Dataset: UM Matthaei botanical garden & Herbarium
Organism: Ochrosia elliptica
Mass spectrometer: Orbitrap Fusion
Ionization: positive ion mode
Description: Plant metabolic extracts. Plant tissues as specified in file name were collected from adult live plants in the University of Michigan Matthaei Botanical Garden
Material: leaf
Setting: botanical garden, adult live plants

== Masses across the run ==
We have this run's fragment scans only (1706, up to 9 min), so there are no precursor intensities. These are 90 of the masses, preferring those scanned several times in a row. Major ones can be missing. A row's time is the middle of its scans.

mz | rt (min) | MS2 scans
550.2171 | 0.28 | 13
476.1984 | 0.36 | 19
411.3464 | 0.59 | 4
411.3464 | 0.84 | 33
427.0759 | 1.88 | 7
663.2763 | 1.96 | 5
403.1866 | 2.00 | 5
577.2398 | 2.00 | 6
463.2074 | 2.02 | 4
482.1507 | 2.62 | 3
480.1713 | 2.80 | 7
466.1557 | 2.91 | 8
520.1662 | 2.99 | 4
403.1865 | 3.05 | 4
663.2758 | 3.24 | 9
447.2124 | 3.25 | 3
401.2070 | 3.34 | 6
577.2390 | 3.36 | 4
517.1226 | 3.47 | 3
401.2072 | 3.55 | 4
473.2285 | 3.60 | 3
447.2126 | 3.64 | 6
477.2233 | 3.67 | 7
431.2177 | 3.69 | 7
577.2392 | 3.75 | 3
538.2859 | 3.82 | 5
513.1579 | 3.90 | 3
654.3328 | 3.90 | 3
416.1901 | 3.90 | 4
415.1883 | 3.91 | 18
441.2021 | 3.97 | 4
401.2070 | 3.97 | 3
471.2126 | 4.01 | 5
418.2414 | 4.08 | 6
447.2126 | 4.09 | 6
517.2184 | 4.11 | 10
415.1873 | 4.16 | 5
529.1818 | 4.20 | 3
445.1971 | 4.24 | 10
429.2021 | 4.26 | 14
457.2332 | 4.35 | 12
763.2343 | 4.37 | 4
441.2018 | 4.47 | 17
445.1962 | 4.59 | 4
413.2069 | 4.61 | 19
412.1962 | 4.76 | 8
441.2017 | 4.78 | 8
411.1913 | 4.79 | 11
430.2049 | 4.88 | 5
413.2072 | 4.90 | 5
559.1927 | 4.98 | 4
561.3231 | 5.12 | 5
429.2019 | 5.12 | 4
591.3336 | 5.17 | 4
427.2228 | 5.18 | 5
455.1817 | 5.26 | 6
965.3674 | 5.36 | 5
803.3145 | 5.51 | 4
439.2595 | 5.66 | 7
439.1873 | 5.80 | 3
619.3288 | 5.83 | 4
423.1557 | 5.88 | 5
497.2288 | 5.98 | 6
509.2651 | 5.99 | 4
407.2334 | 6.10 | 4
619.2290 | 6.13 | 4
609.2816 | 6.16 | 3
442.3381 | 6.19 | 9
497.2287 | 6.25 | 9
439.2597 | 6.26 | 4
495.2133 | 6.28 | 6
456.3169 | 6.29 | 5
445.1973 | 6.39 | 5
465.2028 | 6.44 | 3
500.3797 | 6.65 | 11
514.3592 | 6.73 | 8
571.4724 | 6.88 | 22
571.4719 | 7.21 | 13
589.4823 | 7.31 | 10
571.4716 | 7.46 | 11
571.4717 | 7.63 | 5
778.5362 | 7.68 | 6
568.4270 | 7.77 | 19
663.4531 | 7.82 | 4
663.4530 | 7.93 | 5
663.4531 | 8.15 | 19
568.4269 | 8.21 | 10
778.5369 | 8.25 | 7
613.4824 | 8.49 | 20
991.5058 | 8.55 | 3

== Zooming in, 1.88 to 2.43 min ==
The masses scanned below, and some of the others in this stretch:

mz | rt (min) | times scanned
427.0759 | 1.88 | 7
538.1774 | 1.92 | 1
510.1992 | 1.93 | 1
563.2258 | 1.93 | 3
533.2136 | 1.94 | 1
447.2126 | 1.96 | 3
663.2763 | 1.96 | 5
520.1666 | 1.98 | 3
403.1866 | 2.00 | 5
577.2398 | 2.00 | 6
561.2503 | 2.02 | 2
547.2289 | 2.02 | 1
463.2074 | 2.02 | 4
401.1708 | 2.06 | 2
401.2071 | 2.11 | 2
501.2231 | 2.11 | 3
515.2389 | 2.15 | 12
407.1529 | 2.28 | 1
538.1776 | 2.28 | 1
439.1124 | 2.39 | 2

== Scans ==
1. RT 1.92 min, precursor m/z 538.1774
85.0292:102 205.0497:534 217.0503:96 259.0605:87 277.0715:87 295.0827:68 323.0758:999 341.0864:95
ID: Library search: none. Formula: undetermined. By mass alone: 85.0292 C4H5O2+.

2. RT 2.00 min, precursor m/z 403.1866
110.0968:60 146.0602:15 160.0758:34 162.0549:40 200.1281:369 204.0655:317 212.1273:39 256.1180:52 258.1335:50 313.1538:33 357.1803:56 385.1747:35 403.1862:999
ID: C21H27N2O6+; most likely C21H26N2O6 as [M+H]+. No structure assigned. Estimated probability 0.99.
Assigned peaks:
110.0968 C7H12N+
146.0602 C9H8NO+
160.0758 C10H10NO+
162.0549 C9H8NO2+
200.1281 C10H18NO3+
204.0655 C11H10NO3+
212.1273 C11H18NO3+
256.1180 C12H18NO5+
258.1335 C12H20NO5+
313.1538 C18H21N2O3+ (loss of C3H6O3)
357.1803 C20H25N2O4+ (loss of CH2O2)
385.1747 C21H25N2O5+ (loss of H2O)
403.1862 C21H27N2O6+ precursor

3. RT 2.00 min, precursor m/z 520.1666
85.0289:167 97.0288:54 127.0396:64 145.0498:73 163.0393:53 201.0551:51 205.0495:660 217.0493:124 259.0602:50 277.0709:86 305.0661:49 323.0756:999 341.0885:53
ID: C21H30NO14+; most likely C21H26O14 as [M+NH4]+. No structure assigned. Estimated probability 0.99.
Assigned peaks:
85.0289 C4H5O2+
97.0288 C5H5O2+
127.0396 C6H7O3+
145.0498 C6H9O4+
163.0393 C9H7O3+
201.0551 C12H9O3+
205.0495 C11H9O4+
217.0493 C12H9O4+
259.0602 C14H11O5+
277.0709 C14H13O6+
323.0756 C15H15O8+
341.0885 C15H17O9+

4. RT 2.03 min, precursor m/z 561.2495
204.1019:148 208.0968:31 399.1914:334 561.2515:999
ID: Ion formula probably C24H42NaO13+. This ion alone may not settle the call.

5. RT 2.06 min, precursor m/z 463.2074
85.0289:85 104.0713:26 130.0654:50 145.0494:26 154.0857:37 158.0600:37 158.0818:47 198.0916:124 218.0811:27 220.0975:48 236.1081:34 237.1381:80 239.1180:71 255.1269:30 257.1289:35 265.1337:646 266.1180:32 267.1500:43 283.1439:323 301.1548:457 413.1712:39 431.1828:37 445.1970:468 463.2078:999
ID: C23H31N2O8+; most likely C23H30N2O8 as [M+H]+. No structure assigned. Estimated probability 0.82.
Assigned peaks:
85.0289 C4H5O2+
104.0713 C4H10NO2+
130.0654 C9H8N+
145.0494 C6H9O4+
154.0857 C8H12NO2+
158.0600 C10H8NO+
158.0818 C7H12NO3+
198.0916 C13H12NO+
218.0811 C12H12NO3+
220.0975 C12H14NO3+
236.1081 C16H14NO+
237.1381 C16H17N2+
239.1180 C15H15N2O+
257.1289 C15H17N2O2+
265.1337 C17H17N2O+
266.1180 C17H16NO2+
267.1500 C17H19N2O+
283.1439 C17H19N2O2+
301.1548 C17H21N2O3+
413.1712 C22H25N2O6+
431.1828 C22H27N2O7+ (loss of CH4O)
445.1970 C23H29N2O7+ (loss of H2O)
463.2078 C23H31N2O8+ precursor

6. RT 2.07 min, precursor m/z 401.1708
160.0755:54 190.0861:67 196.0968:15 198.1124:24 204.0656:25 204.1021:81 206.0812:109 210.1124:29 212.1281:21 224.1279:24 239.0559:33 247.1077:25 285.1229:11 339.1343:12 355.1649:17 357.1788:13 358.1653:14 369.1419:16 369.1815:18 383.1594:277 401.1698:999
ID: C21H25N2O6+; most likely C21H24N2O6 as [M+H]+. No structure assigned. Estimated probability 0.95.
Assigned peaks:
160.0755 C10H10NO+
190.0861 C11H12NO2+
196.0968 C10H14NO3+
198.1124 C10H16NO3+
204.0656 C11H10NO3+
204.1021 C12H14NO2+
206.0812 C11H12NO3+
210.1124 C11H16NO3+
212.1281 C11H18NO3+
224.1279 C12H18NO3+
239.0559 C11H11O6+
247.1077 C13H15N2O3+
285.1229 C16H17N2O3+
339.1343 C19H19N2O4+ (loss of C2H6O2)
355.1649 C20H23N2O4+ (loss of CH2O2)
358.1653 C20H24NO5+ (loss of HNCO)
383.1594 C21H23N2O5+ (loss of H2O)
401.1698 C21H25N2O6+ precursor

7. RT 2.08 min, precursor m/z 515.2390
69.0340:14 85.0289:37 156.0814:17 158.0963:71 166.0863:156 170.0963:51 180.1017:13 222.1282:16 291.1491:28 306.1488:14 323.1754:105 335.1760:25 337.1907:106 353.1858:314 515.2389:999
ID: Tentatively CC=C1CN2C3CC1C(COC1OC(CO)C(O)C(O)C1O)(C(=O)OC)C2Cc1c3[nH]c2ccccc12 or a related isomer (C27H34N2O8, [M+H]+). Estimated probability 0.55.
Assigned peaks:
69.0340 C4H5O+
85.0289 C4H5O2+
156.0814 C11H10N+
158.0963 C11H12N+
166.0863 C9H12NO2+
170.0963 C12H12N+
180.1017 C10H14NO2+
222.1282 C16H16N+
291.1491 C19H19N2O+
306.1488 C20H20NO2+
323.1754 C20H23N2O2+
335.1760 C21H23N2O2+
337.1907 C21H25N2O2+
353.1858 C21H25N2O3+
515.2389 C27H35N2O8+ precursor

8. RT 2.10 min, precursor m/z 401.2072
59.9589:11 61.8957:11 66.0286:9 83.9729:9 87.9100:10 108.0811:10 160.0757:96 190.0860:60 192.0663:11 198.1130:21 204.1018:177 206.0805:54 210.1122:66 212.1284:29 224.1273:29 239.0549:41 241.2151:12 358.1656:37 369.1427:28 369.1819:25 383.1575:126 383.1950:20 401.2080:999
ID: C22H29N2O5+; most likely C22H28N2O5 as [M+H]+. No structure assigned. Estimated probability 0.96.
Assigned peaks:
108.0811 C7H10N+
160.0757 C10H10NO+
190.0860 C11H12NO2+
192.0663 C10H10NO3+
198.1130 C10H16NO3+
204.1018 C12H14NO2+
206.0805 C11H12NO3+
210.1122 C11H16NO3+
212.1284 C11H18NO3+
224.1273 C12H18NO3+
358.1656 C20H24NO5+ (loss of C2H5N)
369.1819 C21H25N2O4+ (loss of CH4O)
383.1950 C22H27N2O4+ (loss of H2O)
401.2080 C22H29N2O5+ precursor

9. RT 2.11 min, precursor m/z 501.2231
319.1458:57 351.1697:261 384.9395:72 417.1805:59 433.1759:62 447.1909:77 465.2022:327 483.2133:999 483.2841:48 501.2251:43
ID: C26H33N2O8+; most likely C26H32N2O8 as [M+H]+. No structure assigned. Estimated probability 0.93.
Assigned peaks:
319.1458 C20H19N2O2+
351.1697 C21H23N2O3+
417.1805 C25H25N2O4+
433.1759 C25H25N2O5+
447.1909 C26H27N2O5+ (loss of 3 H2O)
465.2022 C26H29N2O6+ (loss of 2 H2O)
483.2133 C26H31N2O7+ (loss of H2O)
501.2251 C26H33N2O8+ precursor

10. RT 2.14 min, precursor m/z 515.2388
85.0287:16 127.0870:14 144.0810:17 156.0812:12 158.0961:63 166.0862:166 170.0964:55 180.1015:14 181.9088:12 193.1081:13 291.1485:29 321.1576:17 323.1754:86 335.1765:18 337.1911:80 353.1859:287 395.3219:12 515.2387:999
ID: Tentatively CC=C1CN2C3CC1C(COC1OC(CO)C(O)C(O)C1O)(C(=O)OC)C2Cc1c3[nH]c2ccccc12 or a related isomer (C27H34N2O8, [M+H]+). Estimated probability 0.54.
Assigned peaks:
85.0287 C4H5O2+
127.0870 C6H11N2O+
144.0810 C10H10N+
156.0812 C11H10N+
158.0961 C11H12N+
166.0862 C9H12NO2+
170.0964 C12H12N+
180.1015 C10H14NO2+
193.1081 C8H17O5+
291.1485 C19H19N2O+
323.1754 C20H23N2O2+
335.1765 C21H23N2O2+
337.1911 C21H25N2O2+
353.1859 C21H25N2O3+
515.2387 C27H35N2O8+ precursor

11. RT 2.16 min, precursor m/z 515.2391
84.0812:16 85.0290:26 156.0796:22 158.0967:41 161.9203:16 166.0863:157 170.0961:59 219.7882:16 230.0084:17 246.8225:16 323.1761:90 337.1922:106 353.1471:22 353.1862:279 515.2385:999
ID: Tentatively CC=C1CN2C3CC1C(COC1OC(CO)C(O)C(O)C1O)(C(=O)OC)C2Cc1c3[nH]c2ccccc12 or a related isomer (C27H34N2O8, [M+H]+). Estimated probability 0.53.
Assigned peaks:
84.0812 C5H10N+
85.0290 C4H5O2+
158.0967 C11H12N+
166.0863 C9H12NO2+
170.0961 C12H12N+
323.1761 C20H23N2O2+
337.1922 C21H25N2O2+
353.1862 C21H25N2O3+
515.2385 C27H35N2O8+ precursor

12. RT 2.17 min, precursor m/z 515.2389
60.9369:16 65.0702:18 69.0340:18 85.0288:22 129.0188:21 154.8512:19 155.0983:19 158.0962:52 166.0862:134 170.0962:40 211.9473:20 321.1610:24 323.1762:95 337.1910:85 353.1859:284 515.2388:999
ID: Tentatively CC=C1CN2C3CC1C(COC1OC(CO)C(O)C(O)C1O)(C(=O)OC)C2Cc1c3[nH]c2ccccc12 or a related isomer (C27H34N2O8, [M+H]+). Estimated probability 0.53.
Assigned peaks:
69.0340 C4H5O+
85.0288 C4H5O2+
129.0188 C5H5O4+
158.0962 C11H12N+
166.0862 C9H12NO2+
170.0962 C12H12N+
321.1610 C20H21N2O2+
323.1762 C20H23N2O2+
337.1910 C21H25N2O2+
353.1859 C21H25N2O3+
515.2388 C27H35N2O8+ precursor

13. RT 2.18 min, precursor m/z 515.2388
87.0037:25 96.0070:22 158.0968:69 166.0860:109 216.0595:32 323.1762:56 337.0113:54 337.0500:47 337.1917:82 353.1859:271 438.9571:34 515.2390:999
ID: C27H35N2O8+; most likely C27H34N2O8 as [M+H]+. No structure assigned. Estimated probability 0.83.
Ranked candidates for C27H34N2O8 [M+H]+:
CC=C1CN2C3CC1C(COC1OC(CO)C(O)C(O)C1O)(C(=O)OC)C2Cc1c3[nH]c2ccccc12, p=0.54
other, p=0.46
Assigned peaks:
158.0968 C11H12N+
166.0860 C9H12NO2+
323.1762 C20H23N2O2+
337.1917 C21H25N2O2+
353.1859 C21H25N2O3+
515.2390 C27H35N2O8+ precursor

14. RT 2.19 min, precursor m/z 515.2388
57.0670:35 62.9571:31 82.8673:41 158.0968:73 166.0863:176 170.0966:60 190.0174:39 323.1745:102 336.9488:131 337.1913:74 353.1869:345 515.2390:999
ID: Tentatively CC=C1CN2C3CC1C(COC1OC(CO)C(O)C(O)C1O)(C(=O)OC)C2Cc1c3[nH]c2ccccc12 or a related isomer (C27H34N2O8, [M+H]+). Estimated probability 0.51.
Assigned peaks:
158.0968 C11H12N+
166.0863 C9H12NO2+
170.0966 C12H12N+
323.1745 C20H23N2O2+
337.1913 C21H25N2O2+
353.1869 C21H25N2O3+
515.2390 C27H35N2O8+ precursor

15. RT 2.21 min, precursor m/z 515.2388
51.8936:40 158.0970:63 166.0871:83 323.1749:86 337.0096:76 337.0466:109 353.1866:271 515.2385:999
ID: C27H35N2O8+; most likely C27H34N2O8 as [M+H]+. No structure assigned. This scan alone may not settle the call. Estimated probability 0.83.
Ranked candidates for C27H34N2O8 [M+H]+:
CC=C1CN2C3CC1C(COC1OC(CO)C(O)C(O)C1O)(C(=O)OC)C2Cc1c3[nH]c2ccccc12, p=0.44
other, p=0.56
Assigned peaks:
158.0970 C11H12N+
166.0871 C9H12NO2+
323.1749 C20H23N2O2+
353.1866 C21H25N2O3+
515.2385 C27H35N2O8+ precursor

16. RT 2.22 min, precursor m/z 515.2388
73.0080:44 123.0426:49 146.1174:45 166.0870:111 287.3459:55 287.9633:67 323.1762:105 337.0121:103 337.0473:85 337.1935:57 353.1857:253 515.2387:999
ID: C27H35N2O8+; most likely C27H34N2O8 as [M+H]+. No structure assigned. This scan alone may not settle the call. Estimated probability 0.83.
Ranked candidates for C27H34N2O8 [M+H]+:
CC=C1CN2C3CC1C(COC1OC(CO)C(O)C(O)C1O)(C(=O)OC)C2Cc1c3[nH]c2ccccc12, p=0.44
other, p=0.56
Assigned peaks:
146.1174 C7H16NO2+
166.0870 C9H12NO2+
323.1762 C20H23N2O2+
353.1857 C21H25N2O3+
515.2387 C27H35N2O8+ precursor

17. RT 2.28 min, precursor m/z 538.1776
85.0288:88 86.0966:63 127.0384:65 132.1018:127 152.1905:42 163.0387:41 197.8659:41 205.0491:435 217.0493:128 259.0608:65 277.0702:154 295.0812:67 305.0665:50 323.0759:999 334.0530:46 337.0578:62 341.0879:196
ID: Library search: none. Formula: undetermined. By mass alone: 86.0966 C5H12N+, 85.0288 C4H5O2+.

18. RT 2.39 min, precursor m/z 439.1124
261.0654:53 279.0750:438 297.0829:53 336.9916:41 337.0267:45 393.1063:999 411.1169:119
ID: Reads as metal adduct ion. Estimated probability 0.57.

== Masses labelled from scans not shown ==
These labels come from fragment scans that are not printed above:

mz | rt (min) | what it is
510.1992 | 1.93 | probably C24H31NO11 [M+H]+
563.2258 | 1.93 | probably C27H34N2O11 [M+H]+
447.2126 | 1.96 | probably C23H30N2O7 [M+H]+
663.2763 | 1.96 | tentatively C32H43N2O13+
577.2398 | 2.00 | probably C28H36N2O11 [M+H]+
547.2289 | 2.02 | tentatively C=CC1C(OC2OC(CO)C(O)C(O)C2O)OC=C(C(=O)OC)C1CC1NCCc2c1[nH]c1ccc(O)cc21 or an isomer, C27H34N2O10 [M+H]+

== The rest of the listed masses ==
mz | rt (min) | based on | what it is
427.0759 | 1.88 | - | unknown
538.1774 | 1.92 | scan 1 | unknown
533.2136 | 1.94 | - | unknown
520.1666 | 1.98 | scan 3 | probably C21H26O14 [M+NH4]+
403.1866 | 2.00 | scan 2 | probably C21H26N2O6 [M+H]+
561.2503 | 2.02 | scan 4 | tentatively C24H42NaO13+
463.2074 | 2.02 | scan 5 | probably C23H30N2O8 [M+H]+
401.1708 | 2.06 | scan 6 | probably C21H24N2O6 [M+H]+
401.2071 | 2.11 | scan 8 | probably C22H28N2O5 [M+H]+
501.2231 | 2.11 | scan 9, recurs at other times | probably C26H32N2O8 [M+H]+ (perhaps background, or a peak's tail)
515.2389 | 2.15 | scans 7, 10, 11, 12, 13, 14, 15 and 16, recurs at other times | tentatively CC=C1CN2C3CC1C(COC1OC(CO)C(O)C(O)C1O)(C(=O)OC)C2Cc1c3[nH]c2ccccc12 or an isomer, C27H34N2O8 [M+H]+ (perhaps background, or a peak's tail)
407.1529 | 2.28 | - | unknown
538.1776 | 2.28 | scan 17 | unknown
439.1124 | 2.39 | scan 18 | probably a metal adduct ion